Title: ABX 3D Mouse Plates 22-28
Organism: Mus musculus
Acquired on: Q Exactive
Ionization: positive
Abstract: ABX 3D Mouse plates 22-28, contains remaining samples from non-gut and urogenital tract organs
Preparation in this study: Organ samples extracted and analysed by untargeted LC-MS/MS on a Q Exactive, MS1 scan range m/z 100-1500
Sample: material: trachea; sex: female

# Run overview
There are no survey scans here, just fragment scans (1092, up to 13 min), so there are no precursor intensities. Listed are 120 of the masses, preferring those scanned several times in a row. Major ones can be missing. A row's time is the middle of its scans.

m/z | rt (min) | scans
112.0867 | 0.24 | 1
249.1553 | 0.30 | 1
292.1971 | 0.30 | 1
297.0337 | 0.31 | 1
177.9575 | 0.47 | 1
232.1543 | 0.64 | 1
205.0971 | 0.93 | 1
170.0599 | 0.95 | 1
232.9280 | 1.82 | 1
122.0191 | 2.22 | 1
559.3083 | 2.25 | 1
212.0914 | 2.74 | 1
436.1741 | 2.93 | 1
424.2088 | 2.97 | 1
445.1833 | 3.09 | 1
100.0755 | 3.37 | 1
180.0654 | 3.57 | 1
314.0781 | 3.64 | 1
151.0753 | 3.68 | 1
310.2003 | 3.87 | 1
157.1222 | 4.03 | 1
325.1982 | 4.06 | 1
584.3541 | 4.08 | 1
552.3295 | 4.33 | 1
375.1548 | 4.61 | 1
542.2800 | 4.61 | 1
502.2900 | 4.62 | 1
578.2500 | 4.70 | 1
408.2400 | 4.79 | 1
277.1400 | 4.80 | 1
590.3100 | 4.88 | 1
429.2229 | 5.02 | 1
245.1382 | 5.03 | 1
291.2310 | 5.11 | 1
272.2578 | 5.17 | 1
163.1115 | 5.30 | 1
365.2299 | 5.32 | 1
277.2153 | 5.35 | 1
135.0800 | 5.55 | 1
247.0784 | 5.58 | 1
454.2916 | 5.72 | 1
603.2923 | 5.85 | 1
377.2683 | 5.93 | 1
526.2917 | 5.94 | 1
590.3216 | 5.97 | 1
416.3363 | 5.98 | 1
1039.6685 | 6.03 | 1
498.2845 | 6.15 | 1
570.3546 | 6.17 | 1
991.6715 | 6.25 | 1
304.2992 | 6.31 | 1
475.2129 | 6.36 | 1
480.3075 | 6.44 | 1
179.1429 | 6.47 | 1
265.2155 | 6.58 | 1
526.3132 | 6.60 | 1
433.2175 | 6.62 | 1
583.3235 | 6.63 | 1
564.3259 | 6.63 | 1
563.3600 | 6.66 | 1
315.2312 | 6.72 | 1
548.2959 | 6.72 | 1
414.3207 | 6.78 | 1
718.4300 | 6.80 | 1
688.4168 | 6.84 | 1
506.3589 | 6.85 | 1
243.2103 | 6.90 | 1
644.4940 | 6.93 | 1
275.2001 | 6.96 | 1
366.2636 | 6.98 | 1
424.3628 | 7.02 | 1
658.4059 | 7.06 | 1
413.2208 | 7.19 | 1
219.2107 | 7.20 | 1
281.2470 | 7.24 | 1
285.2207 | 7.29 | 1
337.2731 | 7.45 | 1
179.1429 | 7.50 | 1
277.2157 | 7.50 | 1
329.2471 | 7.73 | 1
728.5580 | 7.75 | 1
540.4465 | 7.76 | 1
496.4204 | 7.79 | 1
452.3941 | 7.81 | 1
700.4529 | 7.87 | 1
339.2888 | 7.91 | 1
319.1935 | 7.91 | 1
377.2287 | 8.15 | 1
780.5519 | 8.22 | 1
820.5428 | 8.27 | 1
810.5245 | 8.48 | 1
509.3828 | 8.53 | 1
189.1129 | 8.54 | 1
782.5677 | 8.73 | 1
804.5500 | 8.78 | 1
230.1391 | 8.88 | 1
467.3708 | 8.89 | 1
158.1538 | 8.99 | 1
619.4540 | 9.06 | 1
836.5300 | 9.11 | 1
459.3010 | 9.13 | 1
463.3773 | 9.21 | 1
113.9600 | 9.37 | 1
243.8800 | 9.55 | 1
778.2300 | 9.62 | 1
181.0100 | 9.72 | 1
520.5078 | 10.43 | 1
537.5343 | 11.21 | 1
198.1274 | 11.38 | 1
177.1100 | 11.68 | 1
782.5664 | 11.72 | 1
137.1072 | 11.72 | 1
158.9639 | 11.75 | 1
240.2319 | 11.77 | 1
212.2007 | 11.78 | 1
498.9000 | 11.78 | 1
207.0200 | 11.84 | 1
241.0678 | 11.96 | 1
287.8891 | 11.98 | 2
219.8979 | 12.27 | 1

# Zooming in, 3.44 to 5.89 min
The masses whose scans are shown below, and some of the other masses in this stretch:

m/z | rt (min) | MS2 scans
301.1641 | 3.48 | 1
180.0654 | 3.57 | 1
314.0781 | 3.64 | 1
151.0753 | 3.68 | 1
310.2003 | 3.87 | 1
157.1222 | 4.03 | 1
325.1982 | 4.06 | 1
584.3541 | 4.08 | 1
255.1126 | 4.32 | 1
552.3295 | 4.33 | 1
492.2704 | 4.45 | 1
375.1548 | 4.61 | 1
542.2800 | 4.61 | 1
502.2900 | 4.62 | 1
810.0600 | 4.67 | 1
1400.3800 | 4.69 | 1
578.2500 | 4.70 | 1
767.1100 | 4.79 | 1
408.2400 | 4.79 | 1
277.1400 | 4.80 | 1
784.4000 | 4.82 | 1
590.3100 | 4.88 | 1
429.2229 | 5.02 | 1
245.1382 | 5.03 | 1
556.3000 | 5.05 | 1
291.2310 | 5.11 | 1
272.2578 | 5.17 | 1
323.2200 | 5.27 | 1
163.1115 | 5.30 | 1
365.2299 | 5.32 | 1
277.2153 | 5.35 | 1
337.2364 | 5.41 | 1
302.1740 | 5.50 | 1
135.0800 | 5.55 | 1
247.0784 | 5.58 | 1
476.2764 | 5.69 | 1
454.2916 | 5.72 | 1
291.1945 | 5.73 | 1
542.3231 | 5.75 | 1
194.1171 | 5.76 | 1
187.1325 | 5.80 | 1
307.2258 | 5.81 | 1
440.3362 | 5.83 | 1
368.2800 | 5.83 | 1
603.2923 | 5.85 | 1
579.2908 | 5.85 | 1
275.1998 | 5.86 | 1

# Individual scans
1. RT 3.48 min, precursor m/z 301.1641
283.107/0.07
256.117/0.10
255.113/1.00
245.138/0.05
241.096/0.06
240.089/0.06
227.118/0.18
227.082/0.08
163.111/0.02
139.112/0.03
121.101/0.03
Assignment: Ion formula probably C15H25O6+. This spectrum alone may not be enough to confirm it. Much of the strong signal is not assigned to this ion.

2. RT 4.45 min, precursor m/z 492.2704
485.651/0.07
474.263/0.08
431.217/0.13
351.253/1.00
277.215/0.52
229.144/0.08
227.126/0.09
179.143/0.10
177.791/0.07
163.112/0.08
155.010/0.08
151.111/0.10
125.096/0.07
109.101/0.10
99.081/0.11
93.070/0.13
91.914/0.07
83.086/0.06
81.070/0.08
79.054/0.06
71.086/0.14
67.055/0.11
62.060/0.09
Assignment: Ion formula probably C23H43NO8P+.
Annotated peaks:
- 62.060: C2H8NO+
- 67.055: C5H7+
- 71.086: C5H11+
- 79.054: C6H7+
- 81.070: C6H9+
- 83.086: C6H11+
- 93.070: C7H9+
- 99.081: C6H11O+
- 109.101: C8H13+
- 125.096: C8H13O+
- 151.111: C10H15O+
- 155.010: C3H8O5P+
- 163.112: C11H15O+
- 179.143: C12H19O+
- 229.144: C12H21O4+
- 277.215: C18H29O2+
- 351.253: C21H35O4+
- 431.217: C21H36O7P+
- 474.263: C23H41NO7P+

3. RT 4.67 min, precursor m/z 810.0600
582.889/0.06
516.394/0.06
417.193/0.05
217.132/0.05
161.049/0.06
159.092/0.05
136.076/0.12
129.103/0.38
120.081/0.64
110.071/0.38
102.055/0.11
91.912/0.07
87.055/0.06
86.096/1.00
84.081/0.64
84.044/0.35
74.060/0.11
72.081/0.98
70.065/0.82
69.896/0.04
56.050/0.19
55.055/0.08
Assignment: Small ions: 136.076 C8H10NO+, 129.103 C6H13N2O+, 120.081 C8H10N+, 110.071 C5H8N3+, 102.055 C4H8NO2+, 87.055 C3H7N2O+, 86.096 C5H12N+, 84.081 C5H10N+, 84.044 C4H6NO+, 74.060 C3H8NO+, 72.081 C4H10N+, 70.065 C4H8N+, 56.050 C3H6N+, 55.055 C4H7+.

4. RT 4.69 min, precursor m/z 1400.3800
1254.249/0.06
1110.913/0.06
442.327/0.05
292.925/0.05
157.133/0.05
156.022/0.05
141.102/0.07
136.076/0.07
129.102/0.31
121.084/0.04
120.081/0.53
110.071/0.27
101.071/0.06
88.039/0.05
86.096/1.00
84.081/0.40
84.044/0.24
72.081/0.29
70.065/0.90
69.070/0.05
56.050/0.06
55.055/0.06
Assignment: Small ions: 141.102 C7H13N2O+, 136.076 C8H10NO+, 129.102 C6H13N2O+, 120.081 C8H10N+, 110.071 C5H8N3+, 101.071 C4H9N2O+, 88.039 C3H6NO2+, 86.096 C5H12N+, 84.081 C5H10N+, 84.044 C4H6NO+, 72.081 C4H10N+, 70.065 C4H8N+, 69.070 C5H9+, 56.050 C3H6N+, 55.055 C4H7+.

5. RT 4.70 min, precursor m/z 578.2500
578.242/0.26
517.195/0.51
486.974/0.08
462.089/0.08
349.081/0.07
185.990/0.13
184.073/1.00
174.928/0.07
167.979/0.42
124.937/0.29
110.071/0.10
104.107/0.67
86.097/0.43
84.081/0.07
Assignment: Small ions: 110.071 C5H8N3+, 104.107 C5H14NO+, 86.097 C5H12N+, 84.081 C5H10N+.

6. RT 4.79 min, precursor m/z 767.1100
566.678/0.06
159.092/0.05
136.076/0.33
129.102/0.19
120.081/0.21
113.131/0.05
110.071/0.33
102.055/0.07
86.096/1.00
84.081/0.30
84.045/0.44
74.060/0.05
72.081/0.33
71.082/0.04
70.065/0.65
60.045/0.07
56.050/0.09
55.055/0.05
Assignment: Small ions: 136.076 C8H10NO+, 129.102 C6H13N2O+, 120.081 C8H10N+, 110.071 C5H8N3+, 102.055 C4H8NO2+, 86.096 C5H12N+, 84.081 C5H10N+, 84.045 C4H6NO+, 74.060 C3H8NO+, 72.081 C4H10N+, 70.065 C4H8N+, 60.045 C2H6NO+, 56.050 C3H6N+.

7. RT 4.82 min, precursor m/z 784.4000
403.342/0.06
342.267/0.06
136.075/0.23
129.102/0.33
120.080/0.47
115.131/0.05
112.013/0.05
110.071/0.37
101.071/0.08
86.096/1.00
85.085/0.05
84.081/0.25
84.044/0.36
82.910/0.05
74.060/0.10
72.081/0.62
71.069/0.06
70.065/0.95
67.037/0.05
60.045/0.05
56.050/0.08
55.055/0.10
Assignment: Small ions: 136.075 C8H10NO+, 129.102 C6H13N2O+, 120.080 C8H10N+, 110.071 C5H8N3+, 101.071 C4H9N2O+, 86.096 C5H12N+, 84.081 C5H10N+, 84.044 C4H6NO+, 74.060 C3H8NO+, 72.081 C4H10N+, 70.065 C4H8N+, 60.045 C2H6NO+, 56.050 C3H6N+, 55.055 C4H7+.

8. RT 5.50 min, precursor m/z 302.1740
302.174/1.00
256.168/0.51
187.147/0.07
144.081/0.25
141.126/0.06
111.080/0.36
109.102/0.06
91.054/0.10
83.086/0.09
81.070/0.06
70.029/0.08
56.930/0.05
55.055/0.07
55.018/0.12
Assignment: Likely formula C18H23NO3 ([M+H]+, ion C18H24NO3+).
Annotated peaks:
- 55.018: C3H3O+
- 55.055: C4H7+
- 70.029: C3H4NO+
- 81.070: C6H9+
- 83.086: C6H11+
- 91.054: C7H7+
- 109.102: C8H13+
- 111.080: C7H11O+
- 141.126: C9H17O+
- 144.081: C10H10N+
- 187.147: C14H19+
- 302.174: C18H24NO3+ precursor

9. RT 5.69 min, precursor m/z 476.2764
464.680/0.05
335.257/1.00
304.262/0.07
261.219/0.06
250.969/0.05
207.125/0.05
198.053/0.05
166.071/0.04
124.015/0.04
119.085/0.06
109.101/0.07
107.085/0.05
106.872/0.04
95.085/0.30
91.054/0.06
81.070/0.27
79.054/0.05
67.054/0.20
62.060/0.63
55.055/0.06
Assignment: [M+H]+ of LPE 18:3, C23H42NO7P (rule-based lipid annotation).
Annotated peaks:
- 55.055: C4H7+
- 62.060: C2H8NO+
- 67.054: C5H7+
- 79.054: C6H7+
- 81.070: C6H9+
- 91.054: C7H7+
- 95.085: C7H11+
- 107.085: C8H11+
- 109.101: C8H13+
- 119.085: C9H11+
- 124.015: C2H7NO3P+
- 198.053: C5H13NO5P+
- 335.257: C21H35O3+

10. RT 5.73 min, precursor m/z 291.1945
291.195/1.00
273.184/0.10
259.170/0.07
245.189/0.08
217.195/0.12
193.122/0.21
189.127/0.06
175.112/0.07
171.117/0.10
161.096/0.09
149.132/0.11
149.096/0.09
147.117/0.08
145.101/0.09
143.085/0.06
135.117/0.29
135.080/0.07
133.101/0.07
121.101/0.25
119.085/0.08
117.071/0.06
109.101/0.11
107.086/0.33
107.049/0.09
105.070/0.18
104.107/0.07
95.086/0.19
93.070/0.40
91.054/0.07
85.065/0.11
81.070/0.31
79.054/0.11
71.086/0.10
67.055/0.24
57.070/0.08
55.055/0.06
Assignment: Ion formula C18H27O3+; adduct and structure open.
Annotated peaks:
- 55.055: C4H7+
- 57.070: C4H9+
- 67.055: C5H7+
- 71.086: C5H11+
- 79.054: C6H7+
- 81.070: C6H9+
- 85.065: C5H9O+
- 91.054: C7H7+
- 93.070: C7H9+
- 95.086: C7H11+
- 105.070: C8H9+
- 107.049: C7H7O+
- 107.086: C8H11+
- 109.101: C8H13+
- 117.071: C9H9+
- 119.085: C9H11+
- 121.101: C9H13+
- 133.101: C10H13+
- 135.080: C9H11O+
- 135.117: C10H15+
- 143.085: C11H11+
- 145.101: C11H13+
- 147.117: C11H15+
- 149.096: C10H13O+
- 149.132: C11H17+
- 161.096: C11H13O+
- 171.117: C13H15+
- 175.112: C12H15O+
- 189.127: C13H17O+
- 193.122: C12H17O2+
- 217.195: C16H25+
- 273.184: C18H25O2+
- 291.195: C18H27O3+ precursor

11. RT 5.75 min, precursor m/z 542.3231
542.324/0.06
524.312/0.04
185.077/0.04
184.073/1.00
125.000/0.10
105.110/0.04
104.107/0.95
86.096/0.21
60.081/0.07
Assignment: LPC 20:5, C28H48NO7P, [M+H]+; lysophosphatidylcholine by its class-specific fragments.
Annotated peaks:
- 60.081: C3H10N+
- 86.096: C5H12N+
- 104.107: C5H14NO+
- 125.000: C2H6O4P+
- 184.073: C5H15NO4P+
- 542.324: C28H49NO7P+ precursor

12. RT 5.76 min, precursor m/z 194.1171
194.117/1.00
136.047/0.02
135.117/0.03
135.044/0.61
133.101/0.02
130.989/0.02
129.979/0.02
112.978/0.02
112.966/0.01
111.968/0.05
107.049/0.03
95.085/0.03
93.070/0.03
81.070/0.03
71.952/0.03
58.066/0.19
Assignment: Ion formula C11H16NO2+; adduct and structure open.
Annotated peaks:
- 58.066: C3H8N+
- 81.070: C6H9+
- 93.070: C7H9+
- 95.085: C7H11+
- 107.049: C7H7O+
- 135.044: C8H7O2+
- 135.117: C10H15+
- 194.117: C11H16NO2+ precursor

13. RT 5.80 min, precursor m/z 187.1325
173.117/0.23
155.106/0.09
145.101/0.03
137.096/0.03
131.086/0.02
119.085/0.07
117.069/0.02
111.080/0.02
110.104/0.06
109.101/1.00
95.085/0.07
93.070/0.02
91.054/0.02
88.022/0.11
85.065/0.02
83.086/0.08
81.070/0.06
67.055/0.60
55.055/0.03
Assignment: Likely formula C10H18O3 ([M+H]+, ion C10H19O3+).
Ranked candidates for C10H18O3 [M+H]+:
- Methyl 9-oxononanoate, COC(=O)CCCCCCCC=O, p=18%
- other, p=82%
Annotated peaks:
- 67.055: C5H7+
- 81.070: C6H9+
- 83.086: C6H11+
- 95.085: C7H11+
- 109.101: C8H13+
- 119.085: C9H11+
- 155.106: C9H15O2+
- 173.117: C9H17O3+

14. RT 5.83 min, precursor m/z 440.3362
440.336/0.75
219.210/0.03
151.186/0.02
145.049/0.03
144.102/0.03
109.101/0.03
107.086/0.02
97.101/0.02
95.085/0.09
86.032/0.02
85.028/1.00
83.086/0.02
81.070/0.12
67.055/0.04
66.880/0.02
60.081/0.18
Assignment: CAR 18:2;O, C25H45NO5, [M+H]+; acylcarnitine by its class-specific fragments.
Annotated peaks:
- 60.081: C3H10N+
- 67.055: C5H7+
- 81.070: C6H9+
- 85.028: C4H5O2+
- 95.085: C7H11+
- 440.336: C25H46NO5+ precursor

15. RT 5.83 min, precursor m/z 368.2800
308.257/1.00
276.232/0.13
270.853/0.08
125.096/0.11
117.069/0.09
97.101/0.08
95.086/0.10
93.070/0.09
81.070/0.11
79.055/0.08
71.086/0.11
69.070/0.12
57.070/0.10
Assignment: Ion formula C21H38NO4+; adduct and structure open.
Annotated peaks:
- 57.070: C4H9+
- 69.070: C5H9+
- 71.086: C5H11+
- 79.055: C6H7+
- 81.070: C6H9+
- 93.070: C7H9+
- 95.086: C7H11+
- 97.101: C7H13+
- 117.069: C9H9+
- 125.096: C8H13O+
- 276.232: C18H30NO+
- 308.257: C19H34NO2+

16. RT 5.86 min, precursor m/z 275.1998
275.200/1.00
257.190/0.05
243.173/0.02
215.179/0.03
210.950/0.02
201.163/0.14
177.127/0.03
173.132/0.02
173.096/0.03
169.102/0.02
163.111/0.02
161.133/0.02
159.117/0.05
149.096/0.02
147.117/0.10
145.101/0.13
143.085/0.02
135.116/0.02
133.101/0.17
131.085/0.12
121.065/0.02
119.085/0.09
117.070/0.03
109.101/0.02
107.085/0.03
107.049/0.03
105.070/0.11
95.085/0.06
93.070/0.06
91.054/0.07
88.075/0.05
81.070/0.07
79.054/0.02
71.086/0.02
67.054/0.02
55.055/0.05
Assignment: Ion formula C18H27O2+; adduct and structure open. Class: Fatty Acyls.
Annotated peaks:
- 55.055: C4H7+
- 67.054: C5H7+
- 71.086: C5H11+
- 79.054: C6H7+
- 81.070: C6H9+
- 91.054: C7H7+
- 93.070: C7H9+
- 95.085: C7H11+
- 105.070: C8H9+
- 107.049: C7H7O+
- 107.085: C8H11+
- 109.101: C8H13+
- 117.070: C9H9+
- 119.085: C9H11+
- 121.065: C8H9O+
- 131.085: C10H11+
- 133.101: C10H13+
- 135.116: C10H15+
- 143.085: C11H11+
- 145.101: C11H13+
- 147.117: C11H15+
- 149.096: C10H13O+
- 159.117: C12H15+
- 161.133: C12H17+
- 163.111: C11H15O+
- 173.096: C12H13O+
- 173.132: C13H17+
- 177.127: C12H17O+
- 201.163: C15H21+
- 215.179: C16H23+
- 257.190: C18H25O+
- 275.200: C18H27O2+ precursor

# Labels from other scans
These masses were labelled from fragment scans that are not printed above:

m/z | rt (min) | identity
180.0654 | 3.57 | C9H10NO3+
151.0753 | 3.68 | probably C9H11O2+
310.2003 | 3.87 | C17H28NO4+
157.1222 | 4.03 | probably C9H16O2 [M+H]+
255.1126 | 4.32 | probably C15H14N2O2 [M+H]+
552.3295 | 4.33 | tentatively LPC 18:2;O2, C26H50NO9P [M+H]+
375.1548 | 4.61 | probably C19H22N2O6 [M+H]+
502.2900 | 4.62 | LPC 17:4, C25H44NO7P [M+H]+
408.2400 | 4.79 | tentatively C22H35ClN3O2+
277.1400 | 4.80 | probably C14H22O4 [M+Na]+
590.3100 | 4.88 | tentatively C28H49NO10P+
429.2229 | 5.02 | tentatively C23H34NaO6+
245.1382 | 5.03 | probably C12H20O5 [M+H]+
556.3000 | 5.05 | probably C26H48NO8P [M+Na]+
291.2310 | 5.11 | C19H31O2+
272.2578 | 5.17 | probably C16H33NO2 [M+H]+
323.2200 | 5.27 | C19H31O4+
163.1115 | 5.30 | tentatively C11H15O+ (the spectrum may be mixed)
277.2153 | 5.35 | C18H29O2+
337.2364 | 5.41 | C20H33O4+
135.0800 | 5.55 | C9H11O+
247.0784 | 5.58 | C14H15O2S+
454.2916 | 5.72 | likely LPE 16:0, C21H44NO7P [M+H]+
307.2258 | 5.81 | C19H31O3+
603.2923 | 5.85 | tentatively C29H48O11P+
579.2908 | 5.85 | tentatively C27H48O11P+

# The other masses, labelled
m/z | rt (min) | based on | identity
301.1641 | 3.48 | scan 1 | tentatively C15H25O6+ (the spectrum may be mixed)
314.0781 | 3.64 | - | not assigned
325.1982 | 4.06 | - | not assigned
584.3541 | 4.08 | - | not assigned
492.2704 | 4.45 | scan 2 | tentatively C23H43NO8P+
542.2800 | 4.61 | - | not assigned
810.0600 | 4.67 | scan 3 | not assigned
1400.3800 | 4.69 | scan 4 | not assigned
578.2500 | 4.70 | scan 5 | not assigned
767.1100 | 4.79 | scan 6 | not assigned
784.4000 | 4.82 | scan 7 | not assigned
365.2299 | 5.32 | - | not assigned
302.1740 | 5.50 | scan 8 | probably C18H23NO3 [M+H]+
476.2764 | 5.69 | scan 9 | LPE 18:3, C23H42NO7P [M+H]+
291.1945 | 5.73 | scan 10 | C18H27O3+
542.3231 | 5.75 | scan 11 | LPC 20:5, C28H48NO7P [M+H]+
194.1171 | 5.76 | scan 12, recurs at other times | C11H16NO2+ (perhaps background, or a peak's tail)
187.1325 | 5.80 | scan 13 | probably C10H18O3 [M+H]+
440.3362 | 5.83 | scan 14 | CAR 18:2;O, C25H45NO5 [M+H]+
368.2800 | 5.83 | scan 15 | C21H38NO4+
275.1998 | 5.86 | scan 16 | C18H27O2+